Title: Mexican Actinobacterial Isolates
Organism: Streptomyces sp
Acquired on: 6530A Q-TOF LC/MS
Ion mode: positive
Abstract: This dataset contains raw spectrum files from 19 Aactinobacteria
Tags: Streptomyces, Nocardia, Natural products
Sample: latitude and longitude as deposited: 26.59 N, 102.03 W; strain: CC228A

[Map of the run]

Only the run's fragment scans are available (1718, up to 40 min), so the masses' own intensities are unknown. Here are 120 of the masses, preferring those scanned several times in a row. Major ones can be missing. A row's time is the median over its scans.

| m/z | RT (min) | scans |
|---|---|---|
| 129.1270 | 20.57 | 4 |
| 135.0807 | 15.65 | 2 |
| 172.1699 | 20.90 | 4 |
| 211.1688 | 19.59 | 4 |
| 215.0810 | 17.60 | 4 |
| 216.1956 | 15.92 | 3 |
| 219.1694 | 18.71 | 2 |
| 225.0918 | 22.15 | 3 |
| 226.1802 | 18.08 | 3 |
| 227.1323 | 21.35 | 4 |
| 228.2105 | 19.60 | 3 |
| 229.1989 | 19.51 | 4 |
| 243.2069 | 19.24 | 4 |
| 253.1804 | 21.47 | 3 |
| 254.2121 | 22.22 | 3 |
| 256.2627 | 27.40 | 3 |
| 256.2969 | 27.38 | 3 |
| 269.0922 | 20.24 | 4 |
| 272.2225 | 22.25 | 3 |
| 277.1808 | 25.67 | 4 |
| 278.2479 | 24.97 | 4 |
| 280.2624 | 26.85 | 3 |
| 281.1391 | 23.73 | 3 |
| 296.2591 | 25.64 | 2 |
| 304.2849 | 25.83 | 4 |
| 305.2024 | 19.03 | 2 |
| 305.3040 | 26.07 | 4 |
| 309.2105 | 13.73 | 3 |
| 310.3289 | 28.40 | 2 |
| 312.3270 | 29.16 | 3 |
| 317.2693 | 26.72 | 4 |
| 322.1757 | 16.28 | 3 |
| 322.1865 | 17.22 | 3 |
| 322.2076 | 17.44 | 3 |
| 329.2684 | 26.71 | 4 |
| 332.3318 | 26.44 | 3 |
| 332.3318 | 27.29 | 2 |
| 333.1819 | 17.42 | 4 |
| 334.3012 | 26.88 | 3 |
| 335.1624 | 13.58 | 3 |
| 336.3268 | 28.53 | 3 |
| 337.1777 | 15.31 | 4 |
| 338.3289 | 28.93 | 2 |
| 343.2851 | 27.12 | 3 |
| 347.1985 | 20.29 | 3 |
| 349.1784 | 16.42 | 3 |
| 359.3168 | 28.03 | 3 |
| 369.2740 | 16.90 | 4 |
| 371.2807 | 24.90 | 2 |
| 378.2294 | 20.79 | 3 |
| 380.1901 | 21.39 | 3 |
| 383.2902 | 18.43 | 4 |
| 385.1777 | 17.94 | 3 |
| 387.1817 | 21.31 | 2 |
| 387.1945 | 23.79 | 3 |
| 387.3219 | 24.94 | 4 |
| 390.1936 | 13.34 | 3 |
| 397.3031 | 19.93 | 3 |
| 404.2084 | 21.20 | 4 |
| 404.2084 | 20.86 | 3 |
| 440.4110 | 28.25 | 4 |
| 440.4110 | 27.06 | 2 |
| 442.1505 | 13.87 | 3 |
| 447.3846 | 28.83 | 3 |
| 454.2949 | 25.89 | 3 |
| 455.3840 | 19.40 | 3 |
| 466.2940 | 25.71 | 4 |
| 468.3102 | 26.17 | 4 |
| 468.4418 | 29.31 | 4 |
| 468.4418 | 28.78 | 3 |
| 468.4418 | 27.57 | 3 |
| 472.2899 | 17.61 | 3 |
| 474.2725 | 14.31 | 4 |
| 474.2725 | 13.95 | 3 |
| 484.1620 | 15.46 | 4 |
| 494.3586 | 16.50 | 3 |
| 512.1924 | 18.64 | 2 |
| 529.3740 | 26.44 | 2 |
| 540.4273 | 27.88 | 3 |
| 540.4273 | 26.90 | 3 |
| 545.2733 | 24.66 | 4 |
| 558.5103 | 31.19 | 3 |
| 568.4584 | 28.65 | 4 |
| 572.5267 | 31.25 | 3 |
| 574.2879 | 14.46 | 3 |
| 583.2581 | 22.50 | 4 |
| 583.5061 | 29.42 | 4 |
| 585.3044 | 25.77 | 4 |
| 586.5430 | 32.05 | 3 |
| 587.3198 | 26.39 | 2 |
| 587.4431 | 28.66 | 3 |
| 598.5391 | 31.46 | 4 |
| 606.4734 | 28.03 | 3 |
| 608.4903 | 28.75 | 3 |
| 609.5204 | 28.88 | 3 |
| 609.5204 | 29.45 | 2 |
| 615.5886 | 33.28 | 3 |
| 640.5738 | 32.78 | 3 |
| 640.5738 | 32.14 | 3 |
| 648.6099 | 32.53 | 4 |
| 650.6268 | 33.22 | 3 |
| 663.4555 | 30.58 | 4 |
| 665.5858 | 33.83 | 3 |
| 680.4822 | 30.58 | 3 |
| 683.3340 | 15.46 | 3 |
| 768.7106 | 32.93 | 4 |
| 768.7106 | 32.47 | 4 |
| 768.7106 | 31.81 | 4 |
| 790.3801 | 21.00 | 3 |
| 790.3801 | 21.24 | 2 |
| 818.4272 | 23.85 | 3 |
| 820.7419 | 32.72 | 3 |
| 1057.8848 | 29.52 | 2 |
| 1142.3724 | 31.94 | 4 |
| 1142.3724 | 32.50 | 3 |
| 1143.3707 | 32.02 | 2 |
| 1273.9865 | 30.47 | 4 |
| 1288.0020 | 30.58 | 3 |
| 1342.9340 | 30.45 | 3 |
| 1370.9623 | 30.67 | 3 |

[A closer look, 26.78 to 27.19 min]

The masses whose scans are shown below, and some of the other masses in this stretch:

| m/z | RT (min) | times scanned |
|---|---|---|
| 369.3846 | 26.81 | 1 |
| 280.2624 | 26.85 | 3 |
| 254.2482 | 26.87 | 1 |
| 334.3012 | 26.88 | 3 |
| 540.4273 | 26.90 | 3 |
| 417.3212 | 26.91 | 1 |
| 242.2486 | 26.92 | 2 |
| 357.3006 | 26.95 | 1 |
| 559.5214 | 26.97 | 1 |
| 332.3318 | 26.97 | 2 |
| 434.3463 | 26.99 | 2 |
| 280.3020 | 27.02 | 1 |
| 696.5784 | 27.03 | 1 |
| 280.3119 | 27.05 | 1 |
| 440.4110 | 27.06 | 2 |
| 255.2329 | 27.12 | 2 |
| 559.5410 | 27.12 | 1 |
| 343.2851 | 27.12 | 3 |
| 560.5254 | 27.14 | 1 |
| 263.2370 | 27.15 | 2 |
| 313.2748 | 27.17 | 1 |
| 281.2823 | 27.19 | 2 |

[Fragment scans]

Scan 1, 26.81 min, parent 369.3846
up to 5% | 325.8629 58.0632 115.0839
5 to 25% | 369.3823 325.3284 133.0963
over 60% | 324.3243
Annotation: Precursor loses C2H7N to 324.3243. Candidate ion formulas, none certain: C23H49N2O+, score 0.26.

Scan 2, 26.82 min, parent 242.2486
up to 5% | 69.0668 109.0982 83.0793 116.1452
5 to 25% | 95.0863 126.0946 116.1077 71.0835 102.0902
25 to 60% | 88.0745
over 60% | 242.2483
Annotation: Likely formula C15H31NO ([M+H]+, ion C15H32NO+). Class: Fatty Acyls.
Annotated peaks: 88.0745 C4H10NO+; 95.0863 C7H11+; 102.0902 C5H12NO+; 116.1077 C6H14NO+; 242.2483 C15H32NO+ precursor
Structure candidates for C15H31NO [M+H]+, most likely first: N,N-dimethyltridecanamide, CCCCCCCCCCCCC(=O)N(C)C 6%; Pentadecanamide, CCCCCCCCCCCCCCC(N)=O 5%; other 89%

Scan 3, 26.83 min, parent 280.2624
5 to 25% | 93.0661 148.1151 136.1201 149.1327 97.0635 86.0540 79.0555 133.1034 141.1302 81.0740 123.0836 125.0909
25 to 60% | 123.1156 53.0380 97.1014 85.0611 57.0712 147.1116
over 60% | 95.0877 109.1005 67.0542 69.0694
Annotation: Best ion formula, uncertain: C18H34NO+.
Annotated peaks: 53.0380 C4H5+; 57.0712 C4H9+; 67.0542 C5H7+; 69.0694 C5H9+; 79.0555 C6H7+; 97.0635 C6H9O+; 97.1014 C7H13+; 109.1005 C8H13+; 123.1156 C9H15+; 149.1327 C11H17+

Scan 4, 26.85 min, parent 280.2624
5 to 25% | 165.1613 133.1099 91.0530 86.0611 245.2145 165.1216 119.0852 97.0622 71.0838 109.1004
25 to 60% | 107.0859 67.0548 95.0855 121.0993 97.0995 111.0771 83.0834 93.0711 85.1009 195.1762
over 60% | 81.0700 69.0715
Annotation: Best ion formula, uncertain: C18H34NO+.
Annotated peaks: 67.0548 C5H7+; 69.0715 C5H9+; 71.0838 C5H11+; 81.0700 C6H9+; 85.1009 C6H13+; 86.0611 C4H8NO+; 91.0530 C7H7+; 93.0711 C7H9+; 95.0855 C7H11+; 97.0995 C7H13+; 107.0859 C8H11+; 109.1004 C8H13+; 119.0852 C9H11+; 195.1762 C13H23O+

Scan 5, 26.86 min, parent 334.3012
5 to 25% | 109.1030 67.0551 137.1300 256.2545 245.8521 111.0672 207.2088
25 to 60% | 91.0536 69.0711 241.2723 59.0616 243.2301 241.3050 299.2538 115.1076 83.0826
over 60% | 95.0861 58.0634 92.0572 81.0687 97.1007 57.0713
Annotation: Precursor loses C6H6 to 256.2545. Small ions: 109.1030 C8H13+, 97.1007 C7H13+, 69.0711 C5H9+, 67.0551 C5H7+, 59.0616 C2H7N2+, 58.0634 C3H8N+, 57.0713 C4H9+.

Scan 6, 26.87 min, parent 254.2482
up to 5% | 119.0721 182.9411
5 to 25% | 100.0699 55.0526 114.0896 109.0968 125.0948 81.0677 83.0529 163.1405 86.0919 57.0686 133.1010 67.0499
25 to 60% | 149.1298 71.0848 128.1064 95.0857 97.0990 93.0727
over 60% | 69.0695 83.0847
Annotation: A weak lead: FA 16:1 amide, C16H31NO, [M+H]+.
Annotated peaks: 55.0526 C4H7+; 57.0686 C4H9+; 69.0695 C5H9+; 71.0848 C5H11+; 83.0847 C6H11+; 95.0857 C7H11+; 114.0896 C6H12NO+; 125.0948 C8H13O+; 128.1064 C7H14NO+; 133.1010 C10H13+

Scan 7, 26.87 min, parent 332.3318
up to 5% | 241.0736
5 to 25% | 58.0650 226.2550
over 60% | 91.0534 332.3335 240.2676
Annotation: Benzyl-dimethyl-tetradecylammonium, CCCCCCCCCCCCCC[N+](C)(C)Cc1ccccc1 or a close isomer (C23H42N, [M]+). Class: Benzene and substituted derivatives.
Annotated peaks: 58.0650 C3H8N+; 91.0534 C7H7+; 226.2550 C15H32N+; 240.2676 C16H34N+; 332.3335 C23H42N+ precursor
Structure candidates for C23H42N [M]+, most likely first: Benzyl-dimethyl-tetradecylammonium, CCCCCCCCCCCCCC[N+](C)(C)Cc1ccccc1 48%; other 52%

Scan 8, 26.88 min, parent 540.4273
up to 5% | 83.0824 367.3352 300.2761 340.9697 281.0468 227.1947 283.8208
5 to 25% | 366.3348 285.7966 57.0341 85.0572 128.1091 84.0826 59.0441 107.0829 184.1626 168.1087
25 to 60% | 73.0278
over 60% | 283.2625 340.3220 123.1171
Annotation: Likely formula C31H57NO6 ([M+H]+, ion C31H58NO6+). Class: Fatty Acyls.
Annotated peaks: 57.0341 C3H5O+; 73.0278 C3H5O2+; 84.0826 C5H10N+; 123.1171 C9H15+; 283.2625 C18H35O2+; 340.3220 C21H42NO2+; 366.3348 C23H44NO2+
Structure candidates for C31H57NO6 [M+H]+, most likely first: CCCCCCCCCCCCCCCC(=O)OCCN1C(C)(C)CC(OC(=O)CCC(=O)O)CC1(C)C (in silico) 23%; other 77%

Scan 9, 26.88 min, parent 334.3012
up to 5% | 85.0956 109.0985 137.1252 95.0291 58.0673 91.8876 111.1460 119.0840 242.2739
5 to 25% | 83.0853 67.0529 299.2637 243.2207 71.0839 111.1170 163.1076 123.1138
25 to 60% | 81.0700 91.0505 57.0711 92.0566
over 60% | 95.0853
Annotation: Precursor loses H2O + NH3 to 299.2637. Small ions: 111.1170 C8H15+, 83.0853 C6H11+, 71.0839 C5H11+, 57.0711 C4H9+.

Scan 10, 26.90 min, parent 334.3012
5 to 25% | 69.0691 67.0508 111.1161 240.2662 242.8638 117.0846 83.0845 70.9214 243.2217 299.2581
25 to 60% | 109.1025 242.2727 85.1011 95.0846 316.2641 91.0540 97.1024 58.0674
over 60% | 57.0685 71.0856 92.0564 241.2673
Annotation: Small ions: 111.1161 C8H15+, 109.1025 C8H13+, 97.1024 C7H13+, 85.1011 C6H13+, 83.0845 C6H11+, 71.0856 C5H11+, 69.0691 C5H9+, 57.0685 C4H9+.

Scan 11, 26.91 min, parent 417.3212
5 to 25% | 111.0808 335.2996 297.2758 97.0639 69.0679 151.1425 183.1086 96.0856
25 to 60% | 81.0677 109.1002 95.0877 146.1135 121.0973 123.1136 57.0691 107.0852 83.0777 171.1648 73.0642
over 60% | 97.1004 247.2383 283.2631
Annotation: Small ions: 97.1004 C7H13+, 57.0691 C4H9+.

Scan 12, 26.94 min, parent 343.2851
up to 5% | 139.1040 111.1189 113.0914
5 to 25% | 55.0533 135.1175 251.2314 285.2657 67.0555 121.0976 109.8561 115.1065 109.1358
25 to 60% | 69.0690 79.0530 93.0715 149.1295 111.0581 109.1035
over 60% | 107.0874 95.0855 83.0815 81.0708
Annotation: Best ion formula, uncertain: C20H39O4+.
Annotated peaks: 55.0533 C4H7+; 67.0555 C5H7+; 69.0690 C5H9+; 79.0530 C6H7+; 81.0708 C6H9+; 93.0715 C7H9+; 95.0855 C7H11+; 107.0874 C8H11+; 135.1175 C10H15+
Structure candidates for C20H38O4 [M+H]+, most likely first: 2,2-dihydroxyethyl (Z)-octadec-9-enoate, CCCCCCCCC=CCCCCCCCC(=O)OCC(O)O 17%; [hydroxy(methoxy)methyl] octadec-9-enoate, CCCCCCCCC=CCCCCCCCC(=O)OC(O)OC 3%; other 80%

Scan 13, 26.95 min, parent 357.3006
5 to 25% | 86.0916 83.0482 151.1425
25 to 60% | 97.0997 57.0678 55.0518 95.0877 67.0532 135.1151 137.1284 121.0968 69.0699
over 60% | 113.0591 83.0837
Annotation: Likely formula C21H40O4 ([M+H]+, ion C21H41O4+). Class: Fatty Acyls.
Annotated peaks: 67.0532 C5H7+; 69.0699 C5H9+; 83.0482 C5H7O+; 83.0837 C6H11+; 97.0997 C7H13+; 113.0591 C6H9O2+; 135.1151 C10H15+

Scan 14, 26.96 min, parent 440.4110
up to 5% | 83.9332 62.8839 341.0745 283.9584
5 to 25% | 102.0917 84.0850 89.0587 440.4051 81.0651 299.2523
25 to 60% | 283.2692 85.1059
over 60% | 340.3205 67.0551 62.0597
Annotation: Best ion formula, uncertain: C27H54NO3+.
Annotated peaks: 62.0597 C2H8NO+; 67.0551 C5H7+; 102.0917 C5H12NO+; 340.3205 C21H42NO2+; 440.4051 C27H54NO3+ precursor

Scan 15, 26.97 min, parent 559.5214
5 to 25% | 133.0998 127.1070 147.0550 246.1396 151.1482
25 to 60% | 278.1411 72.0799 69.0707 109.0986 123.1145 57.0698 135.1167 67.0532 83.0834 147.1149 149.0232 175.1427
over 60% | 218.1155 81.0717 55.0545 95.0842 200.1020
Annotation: A weak lead: FA 18:2 amide, C18H33NO, [2M+H]+. Another ion of the same compound would help confirm this.
Annotated peaks: 55.0545 C4H7+; 57.0698 C4H9+; 67.0532 C5H7+; 69.0707 C5H9+; 72.0799 C4H10N+; 81.0717 C6H9+; 95.0842 C7H11+; 133.0998 C10H13+; 135.1167 C10H15+; 147.0550 C8H7N2O+; 151.1482 C11H19+; 175.1427 C8H19N2O2+; 218.1155 C13H16NO2+

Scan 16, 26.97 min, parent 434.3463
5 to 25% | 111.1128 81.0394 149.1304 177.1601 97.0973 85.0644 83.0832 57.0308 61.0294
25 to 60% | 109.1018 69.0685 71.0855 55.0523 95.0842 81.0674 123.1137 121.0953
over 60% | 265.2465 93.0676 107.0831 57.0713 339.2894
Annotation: Small ions: 109.1018 C8H13+, 71.0855 C5H11+, 69.0685 C5H9+, 61.0294 C2H5O2+, 57.0713 C4H9+.

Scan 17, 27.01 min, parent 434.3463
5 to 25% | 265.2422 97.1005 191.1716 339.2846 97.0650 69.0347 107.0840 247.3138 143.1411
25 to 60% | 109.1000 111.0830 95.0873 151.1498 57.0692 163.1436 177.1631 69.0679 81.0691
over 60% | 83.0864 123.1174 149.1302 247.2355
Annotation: Small ions: 151.1498 C11H19+, 97.1005 C7H13+, 95.0873 C7H11+, 83.0864 C6H11+, 57.0692 C4H9+.

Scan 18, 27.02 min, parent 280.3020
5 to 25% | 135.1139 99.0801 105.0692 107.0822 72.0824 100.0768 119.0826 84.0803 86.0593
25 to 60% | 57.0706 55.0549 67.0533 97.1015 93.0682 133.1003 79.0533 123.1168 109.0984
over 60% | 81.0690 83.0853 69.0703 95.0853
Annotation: Likely formula C19H37N ([M+H]+, ion C19H38N+).
Annotated peaks: 55.0549 C4H7+; 57.0706 C4H9+; 67.0533 C5H7+; 69.0703 C5H9+; 72.0824 C4H10N+; 79.0533 C6H7+; 81.0690 C6H9+; 83.0853 C6H11+; 84.0803 C5H10N+; 93.0682 C7H9+; 95.0853 C7H11+; 97.1015 C7H13+; 123.1168 C9H15+

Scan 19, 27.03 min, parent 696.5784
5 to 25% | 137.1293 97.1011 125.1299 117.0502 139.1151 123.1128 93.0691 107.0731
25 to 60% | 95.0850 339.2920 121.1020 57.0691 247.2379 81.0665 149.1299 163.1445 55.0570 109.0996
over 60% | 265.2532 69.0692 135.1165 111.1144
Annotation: Best ion formula, uncertain: C41H78NO7+.
Annotated peaks: 57.0691 C4H9+; 69.0692 C5H9+; 93.0691 C7H9+; 95.0850 C7H11+; 97.1011 C7H13+; 109.0996 C8H13+; 121.1020 C9H13+; 135.1165 C10H15+; 265.2532 C18H33O+; 339.2920 C21H39O3+

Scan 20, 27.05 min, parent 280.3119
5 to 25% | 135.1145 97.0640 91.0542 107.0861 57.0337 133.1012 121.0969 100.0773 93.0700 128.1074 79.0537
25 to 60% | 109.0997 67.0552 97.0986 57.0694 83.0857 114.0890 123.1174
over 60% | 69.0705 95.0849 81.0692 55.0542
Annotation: Small ions: 69.0705 C5H9+, 67.0552 C5H7+, 57.0694 C4H9+, 57.0337 C3H5O+, 55.0542 C4H7+.

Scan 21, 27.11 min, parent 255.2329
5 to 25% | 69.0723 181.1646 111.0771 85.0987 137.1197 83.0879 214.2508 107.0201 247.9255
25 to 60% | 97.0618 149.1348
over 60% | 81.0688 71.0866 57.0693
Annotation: Likely formula C16H30O2 ([M+H]+, ion C16H31O2+).
Annotated peaks: 57.0693 C4H9+; 71.0866 C5H11+; 81.0688 C6H9+

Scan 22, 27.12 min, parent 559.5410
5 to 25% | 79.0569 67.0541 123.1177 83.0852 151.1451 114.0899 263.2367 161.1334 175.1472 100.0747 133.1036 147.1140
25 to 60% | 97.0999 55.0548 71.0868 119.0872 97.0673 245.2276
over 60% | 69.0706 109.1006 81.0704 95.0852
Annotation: Small ions: 123.1177 C9H15+, 97.0999 C7H13+, 83.0852 C6H11+, 71.0868 C5H11+, 69.0706 C5H9+, 55.0548 C4H7+.

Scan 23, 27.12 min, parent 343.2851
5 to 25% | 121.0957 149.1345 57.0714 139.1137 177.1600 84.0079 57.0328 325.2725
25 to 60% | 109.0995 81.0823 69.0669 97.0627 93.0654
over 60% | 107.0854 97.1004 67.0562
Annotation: A weak lead: MG 17:1, C20H38O4, [M+H]+.
Annotated peaks: 57.0328 C3H5O+; 57.0714 C4H9+; 67.0562 C5H7+; 97.1004 C7H13+; 107.0854 C8H11+; 109.0995 C8H13+; 139.1137 C9H15O+; 149.1345 C11H17+; 325.2725 C20H37O3+

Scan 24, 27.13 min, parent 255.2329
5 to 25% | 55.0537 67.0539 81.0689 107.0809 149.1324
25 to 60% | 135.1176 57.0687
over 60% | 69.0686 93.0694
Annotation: A weak lead: FA 16:1, C16H30O2, [M+H]+.
Annotated peaks: 55.0537 C4H7+; 57.0687 C4H9+; 67.0539 C5H7+; 69.0686 C5H9+; 81.0689 C6H9+; 93.0694 C7H9+; 135.1176 C10H15+

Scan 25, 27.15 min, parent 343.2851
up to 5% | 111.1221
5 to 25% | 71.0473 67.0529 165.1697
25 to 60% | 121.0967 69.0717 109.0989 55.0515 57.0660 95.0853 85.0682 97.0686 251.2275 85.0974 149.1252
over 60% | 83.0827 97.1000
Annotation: Best ion formula, uncertain: C20H39O4+. Some main peaks are unassigned, so the spectrum may be mixed.

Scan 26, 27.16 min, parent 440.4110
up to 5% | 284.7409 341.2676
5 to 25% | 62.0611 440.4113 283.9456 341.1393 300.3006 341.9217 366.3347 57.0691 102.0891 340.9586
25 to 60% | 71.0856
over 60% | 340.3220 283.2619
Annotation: Candidate ion formulas, none certain: C27H54NO3+, score 0.84. If right, neutral C27H53NO3, [M+H]+. Under C27H54NO3+: assigned product ions: 366.3347 C23H44NO2+, 340.3220 C21H42NO2+, 283.2619 C18H35O2+, 71.0856 C5H11+, 62.0611 C2H8NO+, 57.0691 C4H9+.

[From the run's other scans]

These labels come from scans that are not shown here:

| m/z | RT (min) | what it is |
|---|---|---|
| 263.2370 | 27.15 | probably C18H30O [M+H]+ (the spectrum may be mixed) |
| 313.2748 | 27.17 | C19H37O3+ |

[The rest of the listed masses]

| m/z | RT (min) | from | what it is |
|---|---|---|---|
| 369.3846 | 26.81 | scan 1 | not assigned |
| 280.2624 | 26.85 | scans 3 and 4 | tentatively C18H34NO+ |
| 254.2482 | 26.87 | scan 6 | tentatively FA 16:1 amide, C16H31NO [M+H]+ |
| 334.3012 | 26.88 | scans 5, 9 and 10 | not assigned |
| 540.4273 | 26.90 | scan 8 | probably C31H57NO6 [M+H]+ |
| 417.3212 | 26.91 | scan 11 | not assigned |
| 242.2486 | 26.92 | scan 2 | probably C15H31NO [M+H]+ |
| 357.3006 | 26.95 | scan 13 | probably C21H40O4 [M+H]+ |
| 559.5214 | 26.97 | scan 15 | tentatively FA 18:2 amide, C18H33NO [2M+H]+ |
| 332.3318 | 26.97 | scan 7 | Benzyl-dimethyl-tetradecylammonium or an isomer, C23H42N [M]+, usually a lab contaminant |
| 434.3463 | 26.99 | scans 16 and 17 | not assigned |
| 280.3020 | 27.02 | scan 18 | probably C19H37N [M+H]+ |
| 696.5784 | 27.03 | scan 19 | tentatively C41H78NO7+ |
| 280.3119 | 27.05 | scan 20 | not assigned |
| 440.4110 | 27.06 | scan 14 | tentatively C27H54NO3+ |
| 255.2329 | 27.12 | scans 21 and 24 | tentatively FA 16:1, C16H30O2 [M+H]+ |
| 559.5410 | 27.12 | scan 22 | not assigned |
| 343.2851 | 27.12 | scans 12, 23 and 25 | tentatively MG 17:1, C20H38O4 [M+H]+ |
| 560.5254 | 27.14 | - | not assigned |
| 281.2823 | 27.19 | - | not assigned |